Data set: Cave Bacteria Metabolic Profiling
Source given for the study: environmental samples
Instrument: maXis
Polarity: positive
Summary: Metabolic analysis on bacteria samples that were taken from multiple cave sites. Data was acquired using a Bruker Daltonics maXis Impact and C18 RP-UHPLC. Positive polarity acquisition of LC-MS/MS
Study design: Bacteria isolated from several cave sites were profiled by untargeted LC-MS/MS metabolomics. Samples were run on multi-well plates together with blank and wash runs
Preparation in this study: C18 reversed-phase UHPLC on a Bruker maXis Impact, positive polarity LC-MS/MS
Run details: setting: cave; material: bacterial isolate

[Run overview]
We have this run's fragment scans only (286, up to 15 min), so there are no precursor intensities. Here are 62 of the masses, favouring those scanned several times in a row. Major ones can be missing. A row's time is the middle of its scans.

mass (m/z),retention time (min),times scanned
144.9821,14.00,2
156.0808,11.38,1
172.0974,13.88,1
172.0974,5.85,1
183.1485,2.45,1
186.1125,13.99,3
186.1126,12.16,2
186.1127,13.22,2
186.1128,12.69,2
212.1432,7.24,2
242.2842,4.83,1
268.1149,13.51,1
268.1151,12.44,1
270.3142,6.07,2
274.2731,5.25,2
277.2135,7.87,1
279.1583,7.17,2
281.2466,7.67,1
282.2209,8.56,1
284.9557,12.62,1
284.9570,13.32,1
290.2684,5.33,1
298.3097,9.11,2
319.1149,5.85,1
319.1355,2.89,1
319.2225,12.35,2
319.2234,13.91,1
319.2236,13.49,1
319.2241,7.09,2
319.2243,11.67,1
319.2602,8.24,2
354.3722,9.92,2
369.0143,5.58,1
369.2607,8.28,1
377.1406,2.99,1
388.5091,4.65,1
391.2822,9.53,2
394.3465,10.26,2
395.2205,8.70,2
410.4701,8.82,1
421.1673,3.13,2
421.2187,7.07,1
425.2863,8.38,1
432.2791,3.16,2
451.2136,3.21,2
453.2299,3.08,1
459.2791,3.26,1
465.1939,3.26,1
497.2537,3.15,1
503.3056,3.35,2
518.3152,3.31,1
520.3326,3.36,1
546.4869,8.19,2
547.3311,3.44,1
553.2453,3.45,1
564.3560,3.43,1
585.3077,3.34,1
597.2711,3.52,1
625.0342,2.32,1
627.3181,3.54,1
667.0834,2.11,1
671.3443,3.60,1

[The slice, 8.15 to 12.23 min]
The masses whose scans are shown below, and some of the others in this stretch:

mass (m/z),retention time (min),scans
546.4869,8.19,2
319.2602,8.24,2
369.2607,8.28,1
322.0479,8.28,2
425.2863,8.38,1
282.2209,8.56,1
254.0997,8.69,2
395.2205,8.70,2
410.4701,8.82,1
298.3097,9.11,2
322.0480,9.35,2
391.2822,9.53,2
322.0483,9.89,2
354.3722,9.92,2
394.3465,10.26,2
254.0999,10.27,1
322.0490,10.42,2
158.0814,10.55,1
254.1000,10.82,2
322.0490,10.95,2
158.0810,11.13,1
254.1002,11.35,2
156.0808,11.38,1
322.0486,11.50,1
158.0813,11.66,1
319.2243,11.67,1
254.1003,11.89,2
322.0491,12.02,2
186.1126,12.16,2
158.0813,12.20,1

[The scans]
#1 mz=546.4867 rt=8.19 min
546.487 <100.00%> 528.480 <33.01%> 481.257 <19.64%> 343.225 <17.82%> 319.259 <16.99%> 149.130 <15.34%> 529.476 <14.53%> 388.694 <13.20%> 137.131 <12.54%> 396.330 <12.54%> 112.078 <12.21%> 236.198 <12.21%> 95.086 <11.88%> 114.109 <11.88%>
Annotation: Best ion formula, uncertain: C35H64NO3+. Much of the strong signal is not assigned to this ion.

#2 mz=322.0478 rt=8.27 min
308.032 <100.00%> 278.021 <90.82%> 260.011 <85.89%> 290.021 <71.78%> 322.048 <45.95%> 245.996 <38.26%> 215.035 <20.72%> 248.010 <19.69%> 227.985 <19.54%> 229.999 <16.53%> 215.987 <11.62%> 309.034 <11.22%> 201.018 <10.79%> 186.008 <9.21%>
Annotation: Tentative formulas, best first: C13H12N3O5S+, score 0.40. Mass differences fit CH4O to 290.021.

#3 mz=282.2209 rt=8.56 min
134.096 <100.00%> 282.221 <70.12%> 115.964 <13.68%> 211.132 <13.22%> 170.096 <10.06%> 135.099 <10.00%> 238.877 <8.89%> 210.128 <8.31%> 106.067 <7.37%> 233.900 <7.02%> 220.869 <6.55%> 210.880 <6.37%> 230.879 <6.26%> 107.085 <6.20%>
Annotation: Tentatively DBDPA, CC(C)(C)c1ccc(Nc2ccc(C(C)(C)C)cc2)cc1 (C20H27N, [M+H]+). Likely class: Benzene and substituted derivatives.
Peak formulas, by exact mass:
106.067: C7H8N+
107.085: C8H11+
134.096: C9H12N+
170.096: C12H12N+
210.128: C15H16N+ (loss of C5H12)
282.221: C20H28N+ precursor
Structure candidates for C20H27N [M+H]+, most likely first:
DBDPA, CC(C)(C)c1ccc(Nc2ccc(C(C)(C)C)cc2)cc1 0.52
N-phenyl-4-(2,4,4-trimethylpentan-2-yl)aniline, CC(C)(C)CC(C)(C)c1ccc(Nc2ccccc2)cc1 0.12
not listed 0.36

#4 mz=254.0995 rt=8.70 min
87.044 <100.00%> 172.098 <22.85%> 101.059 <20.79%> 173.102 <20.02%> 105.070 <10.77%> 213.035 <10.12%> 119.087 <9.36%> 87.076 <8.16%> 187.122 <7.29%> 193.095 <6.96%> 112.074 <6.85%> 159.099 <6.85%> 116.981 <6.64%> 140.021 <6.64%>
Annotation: Best ion formula, uncertain: C10H17NNaO5+.
Peak formulas, by exact mass:
87.044: C4H7O2+
101.059: C5H9O2+
105.070: C8H9+
112.074: C4H11NNaO+
119.087: C9H11+
172.098: C8H14NO3+ (loss of C2H3NaO2)
Structure candidates for C10H17NO5 [M+Na]+, most likely first:
2-[acetyl(2-acetyloxyethyl)amino]ethyl acetate, CC(=O)OCCN(CCOC(C)=O)C(C)=O 0.38
not listed 0.62

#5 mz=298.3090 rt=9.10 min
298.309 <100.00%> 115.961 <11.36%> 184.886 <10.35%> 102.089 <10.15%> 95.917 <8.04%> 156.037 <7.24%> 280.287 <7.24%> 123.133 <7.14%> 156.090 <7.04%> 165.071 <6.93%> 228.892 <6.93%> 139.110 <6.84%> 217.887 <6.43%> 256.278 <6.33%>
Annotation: Best ion formula, uncertain: C19H40NO+. A better scan would help confirm this.

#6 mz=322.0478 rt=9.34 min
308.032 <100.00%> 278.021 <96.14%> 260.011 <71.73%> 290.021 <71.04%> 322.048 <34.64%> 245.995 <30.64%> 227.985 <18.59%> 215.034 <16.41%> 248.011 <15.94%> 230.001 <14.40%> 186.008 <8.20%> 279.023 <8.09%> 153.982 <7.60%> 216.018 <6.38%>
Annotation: Tentative formulas, best first: C13H12N3O5S+, score 0.34. Mass differences fit CH4O to 290.021.

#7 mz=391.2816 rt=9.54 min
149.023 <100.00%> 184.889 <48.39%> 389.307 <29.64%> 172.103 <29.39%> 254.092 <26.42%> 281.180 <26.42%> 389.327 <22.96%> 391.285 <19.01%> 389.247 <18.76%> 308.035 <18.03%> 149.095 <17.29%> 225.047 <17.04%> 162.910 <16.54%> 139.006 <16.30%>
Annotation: The ion is C24H39O4+. A better scan would help confirm this. Much of the strong signal is not assigned to this ion.

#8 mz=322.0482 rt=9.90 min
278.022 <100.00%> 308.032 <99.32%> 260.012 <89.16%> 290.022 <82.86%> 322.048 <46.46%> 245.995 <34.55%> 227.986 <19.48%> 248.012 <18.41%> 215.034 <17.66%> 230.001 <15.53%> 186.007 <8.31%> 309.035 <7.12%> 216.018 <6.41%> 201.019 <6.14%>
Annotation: Tentative formulas, best first: C13H12N3O5S+, score 0.60. If right, neutral C13H11N3O5S, [M+H]+. Under C13H12N3O5S+: assigned ions: 308.032 C12H10N3O5S+, 290.022 C12H8N3O4S+, 278.022 C11H8N3O4S+, 260.012 C11H6N3O3S+, 248.012 C10H6N3O3S+, 215.034 C12H7O4+. Mass differences fit CH4O to 290.022.

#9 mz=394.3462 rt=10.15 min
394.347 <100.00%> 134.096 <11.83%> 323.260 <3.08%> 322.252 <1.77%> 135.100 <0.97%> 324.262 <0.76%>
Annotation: [M+H]+ of C28H43N, probably DODPA, CC(C)(C)CC(C)(C)c1ccc(Nc2ccc(C(C)(C)CC(C)(C)C)cc2)cc1.
Peak formulas, by exact mass:
134.096: C9H12N+
322.252: C23H32N+ (piece *C(C)(C)c1ccc(Nc2ccc(C(C)(C)CC(C)(C)C)cc2)cc1)
394.347: C28H44N+ precursor
Structure candidates for C28H43N [M+H]+, most likely first:
DODPA, CC(C)(C)CC(C)(C)c1ccc(Nc2ccc(C(C)(C)CC(C)(C)C)cc2)cc1 0.71
CCCCCC(C)(C)c1ccc(Nc2ccc(C(C)(C)CCCCC)cc2)cc1 0.12
CCC(C)(C)C(C)(C)c1ccc(Nc2ccc(C(C)(C)C(C)(C)CC)cc2)cc1 0.04
not listed 0.13

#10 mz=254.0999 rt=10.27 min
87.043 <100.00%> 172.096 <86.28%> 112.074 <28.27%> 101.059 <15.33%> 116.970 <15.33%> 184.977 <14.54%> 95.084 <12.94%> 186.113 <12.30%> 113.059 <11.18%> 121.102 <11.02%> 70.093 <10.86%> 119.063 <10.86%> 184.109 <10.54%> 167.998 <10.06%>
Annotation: Best ion formula, uncertain: C10H17NNaO5+.
Peak formulas, by exact mass:
87.043: C4H7O2+
101.059: C5H9O2+
121.102: C9H13+
186.113: C9H16NO3+ (loss of CHNaO2)
Structure candidates for C10H17NO5 [M+Na]+, most likely first:
2-[acetyl(2-acetyloxyethyl)amino]ethyl acetate, CC(=O)OCCN(CCOC(C)=O)C(C)=O 0.38
not listed 0.62

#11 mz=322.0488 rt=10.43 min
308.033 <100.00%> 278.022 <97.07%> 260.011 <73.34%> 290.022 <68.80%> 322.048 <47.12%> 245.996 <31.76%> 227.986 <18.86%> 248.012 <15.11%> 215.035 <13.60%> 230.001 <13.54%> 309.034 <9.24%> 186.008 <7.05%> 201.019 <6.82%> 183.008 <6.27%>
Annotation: Tentative formulas, best first: C13H12N3O5S+, score 0.64. If right, neutral C13H11N3O5S, [M+H]+. Under C13H12N3O5S+: fragment formulas: 308.033 C12H10N3O5S+, 290.022 C12H8N3O4S+, 278.022 C11H8N3O4S+, 260.011 C11H6N3O3S+, 248.012 C10H6N3O3S+, 215.035 C12H7O4+. Mass differences fit CH4O to 290.022.

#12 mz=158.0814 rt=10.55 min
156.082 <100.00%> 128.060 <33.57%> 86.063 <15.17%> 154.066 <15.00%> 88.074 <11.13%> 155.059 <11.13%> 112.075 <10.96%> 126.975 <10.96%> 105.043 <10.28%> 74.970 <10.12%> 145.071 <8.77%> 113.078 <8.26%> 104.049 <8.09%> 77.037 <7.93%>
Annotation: Best ion formula, uncertain: C7H12NO3+. A better scan would help confirm this. Much of the strong signal is not assigned to this ion.

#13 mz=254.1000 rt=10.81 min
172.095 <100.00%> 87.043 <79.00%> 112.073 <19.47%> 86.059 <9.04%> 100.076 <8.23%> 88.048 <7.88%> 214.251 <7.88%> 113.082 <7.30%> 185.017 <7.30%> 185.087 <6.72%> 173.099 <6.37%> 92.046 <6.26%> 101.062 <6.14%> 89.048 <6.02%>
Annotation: Likely formula C10H17NO5 ([M+Na]+, ion C10H17NNaO5+). Likely class: Carboxylic acids and derivatives. A better scan would help confirm this.
Peak formulas, by exact mass:
86.059: C4H8NO+
87.043: C4H7O2+
92.046: C4H7NNa+
100.076: C5H10NO+
101.062: C5H9O2+
112.073: C4H11NNaO+
Structure candidates for C10H17NO5 [M+Na]+, most likely first:
2-[acetyl(2-acetyloxyethyl)amino]ethyl acetate, CC(=O)OCCN(CCOC(C)=O)C(C)=O 0.37
not listed 0.63

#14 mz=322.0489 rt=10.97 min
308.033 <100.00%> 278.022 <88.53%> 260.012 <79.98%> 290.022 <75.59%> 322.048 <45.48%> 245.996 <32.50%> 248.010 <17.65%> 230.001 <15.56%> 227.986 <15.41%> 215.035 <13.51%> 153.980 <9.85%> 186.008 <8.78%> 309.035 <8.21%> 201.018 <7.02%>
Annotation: Tentative formulas, best first: C13H12N3O5S+, score 0.66. If right, neutral C13H11N3O5S, [M+H]+. Under C13H12N3O5S+: fragment formulas: 308.033 C12H10N3O5S+, 290.022 C12H8N3O4S+, 278.022 C11H8N3O4S+, 260.012 C11H6N3O3S+, 248.010 C10H6N3O3S+, 153.980 C2H4NO5S+. Mass differences fit CH4O to 290.022.

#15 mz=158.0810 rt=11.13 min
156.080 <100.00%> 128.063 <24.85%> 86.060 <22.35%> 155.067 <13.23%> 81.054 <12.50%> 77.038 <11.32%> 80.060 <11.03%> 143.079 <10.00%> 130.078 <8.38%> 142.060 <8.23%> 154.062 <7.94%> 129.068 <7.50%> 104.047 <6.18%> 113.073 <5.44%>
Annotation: Best ion formula, uncertain: C7H12NO3+. A better scan would help confirm this. Much of the strong signal is not assigned to this ion.

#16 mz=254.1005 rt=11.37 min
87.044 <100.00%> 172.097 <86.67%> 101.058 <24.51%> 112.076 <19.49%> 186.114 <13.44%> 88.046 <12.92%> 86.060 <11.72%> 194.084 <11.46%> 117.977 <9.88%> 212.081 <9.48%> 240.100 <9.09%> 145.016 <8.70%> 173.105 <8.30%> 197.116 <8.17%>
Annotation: Likely formula C10H17NO5 ([M+Na]+, ion C10H17NNaO5+). Likely class: Carboxylic acids and derivatives. A better scan would help confirm this.
Peak formulas, by exact mass:
86.060: C4H8NO+
87.044: C4H7O2+
101.058: C5H9O2+
112.076: C6H10NO+
117.977: C2NO5+
172.097: C8H14NO3+ (loss of C2H3NaO2)
186.114: C9H16NO3+ (loss of CHNaO2)
Structure candidates for C10H17NO5 [M+Na]+, most likely first:
2-[acetyl(2-acetyloxyethyl)amino]ethyl acetate, CC(=O)OCCN(CCOC(C)=O)C(C)=O 0.37
not listed 0.63

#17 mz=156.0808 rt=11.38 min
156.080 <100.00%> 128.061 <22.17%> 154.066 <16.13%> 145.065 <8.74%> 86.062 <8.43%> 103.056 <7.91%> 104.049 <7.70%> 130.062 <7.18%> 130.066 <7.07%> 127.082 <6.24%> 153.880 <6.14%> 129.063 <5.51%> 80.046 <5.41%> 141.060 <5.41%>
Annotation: Likely formula C11H9N ([M+H]+, ion C11H10N+).

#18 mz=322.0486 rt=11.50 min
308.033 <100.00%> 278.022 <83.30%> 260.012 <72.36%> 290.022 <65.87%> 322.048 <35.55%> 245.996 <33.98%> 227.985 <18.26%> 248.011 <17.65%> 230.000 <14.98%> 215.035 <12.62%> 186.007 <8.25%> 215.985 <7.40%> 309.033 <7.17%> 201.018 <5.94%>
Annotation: Tentative formulas, best first: C13H12N3O5S+, score 0.62. If right, neutral C13H11N3O5S, [M+H]+. Under C13H12N3O5S+: fragments: 308.033 C12H10N3O5S+, 290.022 C12H8N3O4S+, 278.022 C11H8N3O4S+, 260.012 C11H6N3O3S+, 248.011 C10H6N3O3S+. Mass differences fit CH4O to 290.022.

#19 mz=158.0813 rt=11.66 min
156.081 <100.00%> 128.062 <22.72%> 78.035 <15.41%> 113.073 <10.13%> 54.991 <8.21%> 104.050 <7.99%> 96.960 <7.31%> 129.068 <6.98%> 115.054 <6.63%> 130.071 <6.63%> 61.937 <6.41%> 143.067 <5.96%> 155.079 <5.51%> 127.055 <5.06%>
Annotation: Best ion formula, uncertain: C7H12NO3+. A better scan would help confirm this. Much of the strong signal is not assigned to this ion.

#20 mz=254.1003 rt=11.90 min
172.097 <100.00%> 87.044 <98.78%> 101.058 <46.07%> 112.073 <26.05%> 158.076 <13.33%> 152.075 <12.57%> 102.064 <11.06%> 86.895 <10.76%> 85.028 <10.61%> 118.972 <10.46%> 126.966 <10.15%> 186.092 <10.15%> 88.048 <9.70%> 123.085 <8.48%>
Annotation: Likely formula C10H17NO5 ([M+Na]+, ion C10H17NNaO5+). A better scan would help confirm this.
Peak formulas, by exact mass:
87.044: C4H7O2+
101.058: C5H9O2+
112.073: C4H11NNaO+
172.097: C8H14NO3+ (loss of C2H3NaO2)
Structure candidates for C10H17NO5 [M+Na]+, most likely first:
2-[acetyl(2-acetyloxyethyl)amino]ethyl acetate, CC(=O)OCCN(CCOC(C)=O)C(C)=O 0.37
not listed 0.63

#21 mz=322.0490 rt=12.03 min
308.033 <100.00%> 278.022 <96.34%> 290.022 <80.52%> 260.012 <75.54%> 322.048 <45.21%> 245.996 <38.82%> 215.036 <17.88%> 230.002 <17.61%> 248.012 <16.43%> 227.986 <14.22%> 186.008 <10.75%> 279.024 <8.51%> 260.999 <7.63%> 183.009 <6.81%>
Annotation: Tentative formulas, best first: C13H12N3O5S+, score 0.64. If right, neutral C13H11N3O5S, [M+H]+. Under C13H12N3O5S+: fragment formulas: 308.033 C12H10N3O5S+, 290.022 C12H8N3O4S+, 278.022 C11H8N3O4S+, 260.012 C11H6N3O3S+, 248.012 C10H6N3O3S+. Mass differences fit CH4O to 290.022.

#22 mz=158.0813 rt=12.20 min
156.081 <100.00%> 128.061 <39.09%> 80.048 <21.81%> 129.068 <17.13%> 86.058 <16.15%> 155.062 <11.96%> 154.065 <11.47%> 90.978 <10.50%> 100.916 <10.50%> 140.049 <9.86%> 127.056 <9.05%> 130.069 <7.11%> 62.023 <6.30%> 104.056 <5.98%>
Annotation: Best ion formula, uncertain: C7H12NO3+. A better scan would help confirm this. Much of the strong signal is not assigned to this ion.

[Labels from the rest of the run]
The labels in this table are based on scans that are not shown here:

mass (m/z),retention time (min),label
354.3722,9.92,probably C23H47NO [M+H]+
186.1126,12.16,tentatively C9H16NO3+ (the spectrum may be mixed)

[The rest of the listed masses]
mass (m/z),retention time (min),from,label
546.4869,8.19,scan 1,tentatively C35H64NO3+ (the spectrum may be mixed)
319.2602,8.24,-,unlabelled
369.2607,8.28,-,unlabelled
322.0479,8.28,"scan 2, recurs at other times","unlabelled (perhaps background, or a peak's tail)"
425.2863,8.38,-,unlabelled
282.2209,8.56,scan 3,"tentatively DBDPA, C20H27N [M+H]+, usually a lab contaminant"
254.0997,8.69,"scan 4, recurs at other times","tentatively C10H17NNaO5+ (perhaps background, or a peak's tail)"
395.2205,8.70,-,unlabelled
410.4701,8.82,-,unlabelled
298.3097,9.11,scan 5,tentatively C19H40NO+
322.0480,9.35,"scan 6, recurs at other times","unlabelled (perhaps background, or a peak's tail)"
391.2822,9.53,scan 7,probably C24H39O4+ (the spectrum may be mixed)
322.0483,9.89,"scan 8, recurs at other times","unlabelled (perhaps background, or a peak's tail)"
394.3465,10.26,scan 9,"likely DODPA, C28H43N [M+H]+, usually a lab contaminant"
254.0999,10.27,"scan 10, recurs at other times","tentatively C10H17NNaO5+ (perhaps background, or a peak's tail)"
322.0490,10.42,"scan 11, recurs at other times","unlabelled (perhaps background, or a peak's tail)"
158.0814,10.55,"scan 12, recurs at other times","tentatively C7H12NO3+ (the spectrum may be mixed) (perhaps background, or a peak's tail)"
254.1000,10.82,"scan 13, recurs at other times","probably C10H17NO5 [M+Na]+ (perhaps background, or a peak's tail)"
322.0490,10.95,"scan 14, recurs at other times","unlabelled (perhaps background, or a peak's tail)"
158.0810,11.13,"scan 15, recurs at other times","tentatively C7H12NO3+ (the spectrum may be mixed) (perhaps background, or a peak's tail)"
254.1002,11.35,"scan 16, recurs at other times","probably C10H17NO5 [M+Na]+ (perhaps background, or a peak's tail)"
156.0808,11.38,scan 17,probably C11H9N [M+H]+
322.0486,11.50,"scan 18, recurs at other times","unlabelled (perhaps background, or a peak's tail)"
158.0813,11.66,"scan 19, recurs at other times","tentatively C7H12NO3+ (the spectrum may be mixed) (perhaps background, or a peak's tail)"
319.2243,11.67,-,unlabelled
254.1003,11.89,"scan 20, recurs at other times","probably C10H17NO5 [M+Na]+ (perhaps background, or a peak's tail)"
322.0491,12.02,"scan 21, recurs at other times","unlabelled (perhaps background, or a peak's tail)"
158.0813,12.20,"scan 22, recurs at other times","tentatively C7H12NO3+ (the spectrum may be mixed) (perhaps background, or a peak's tail)"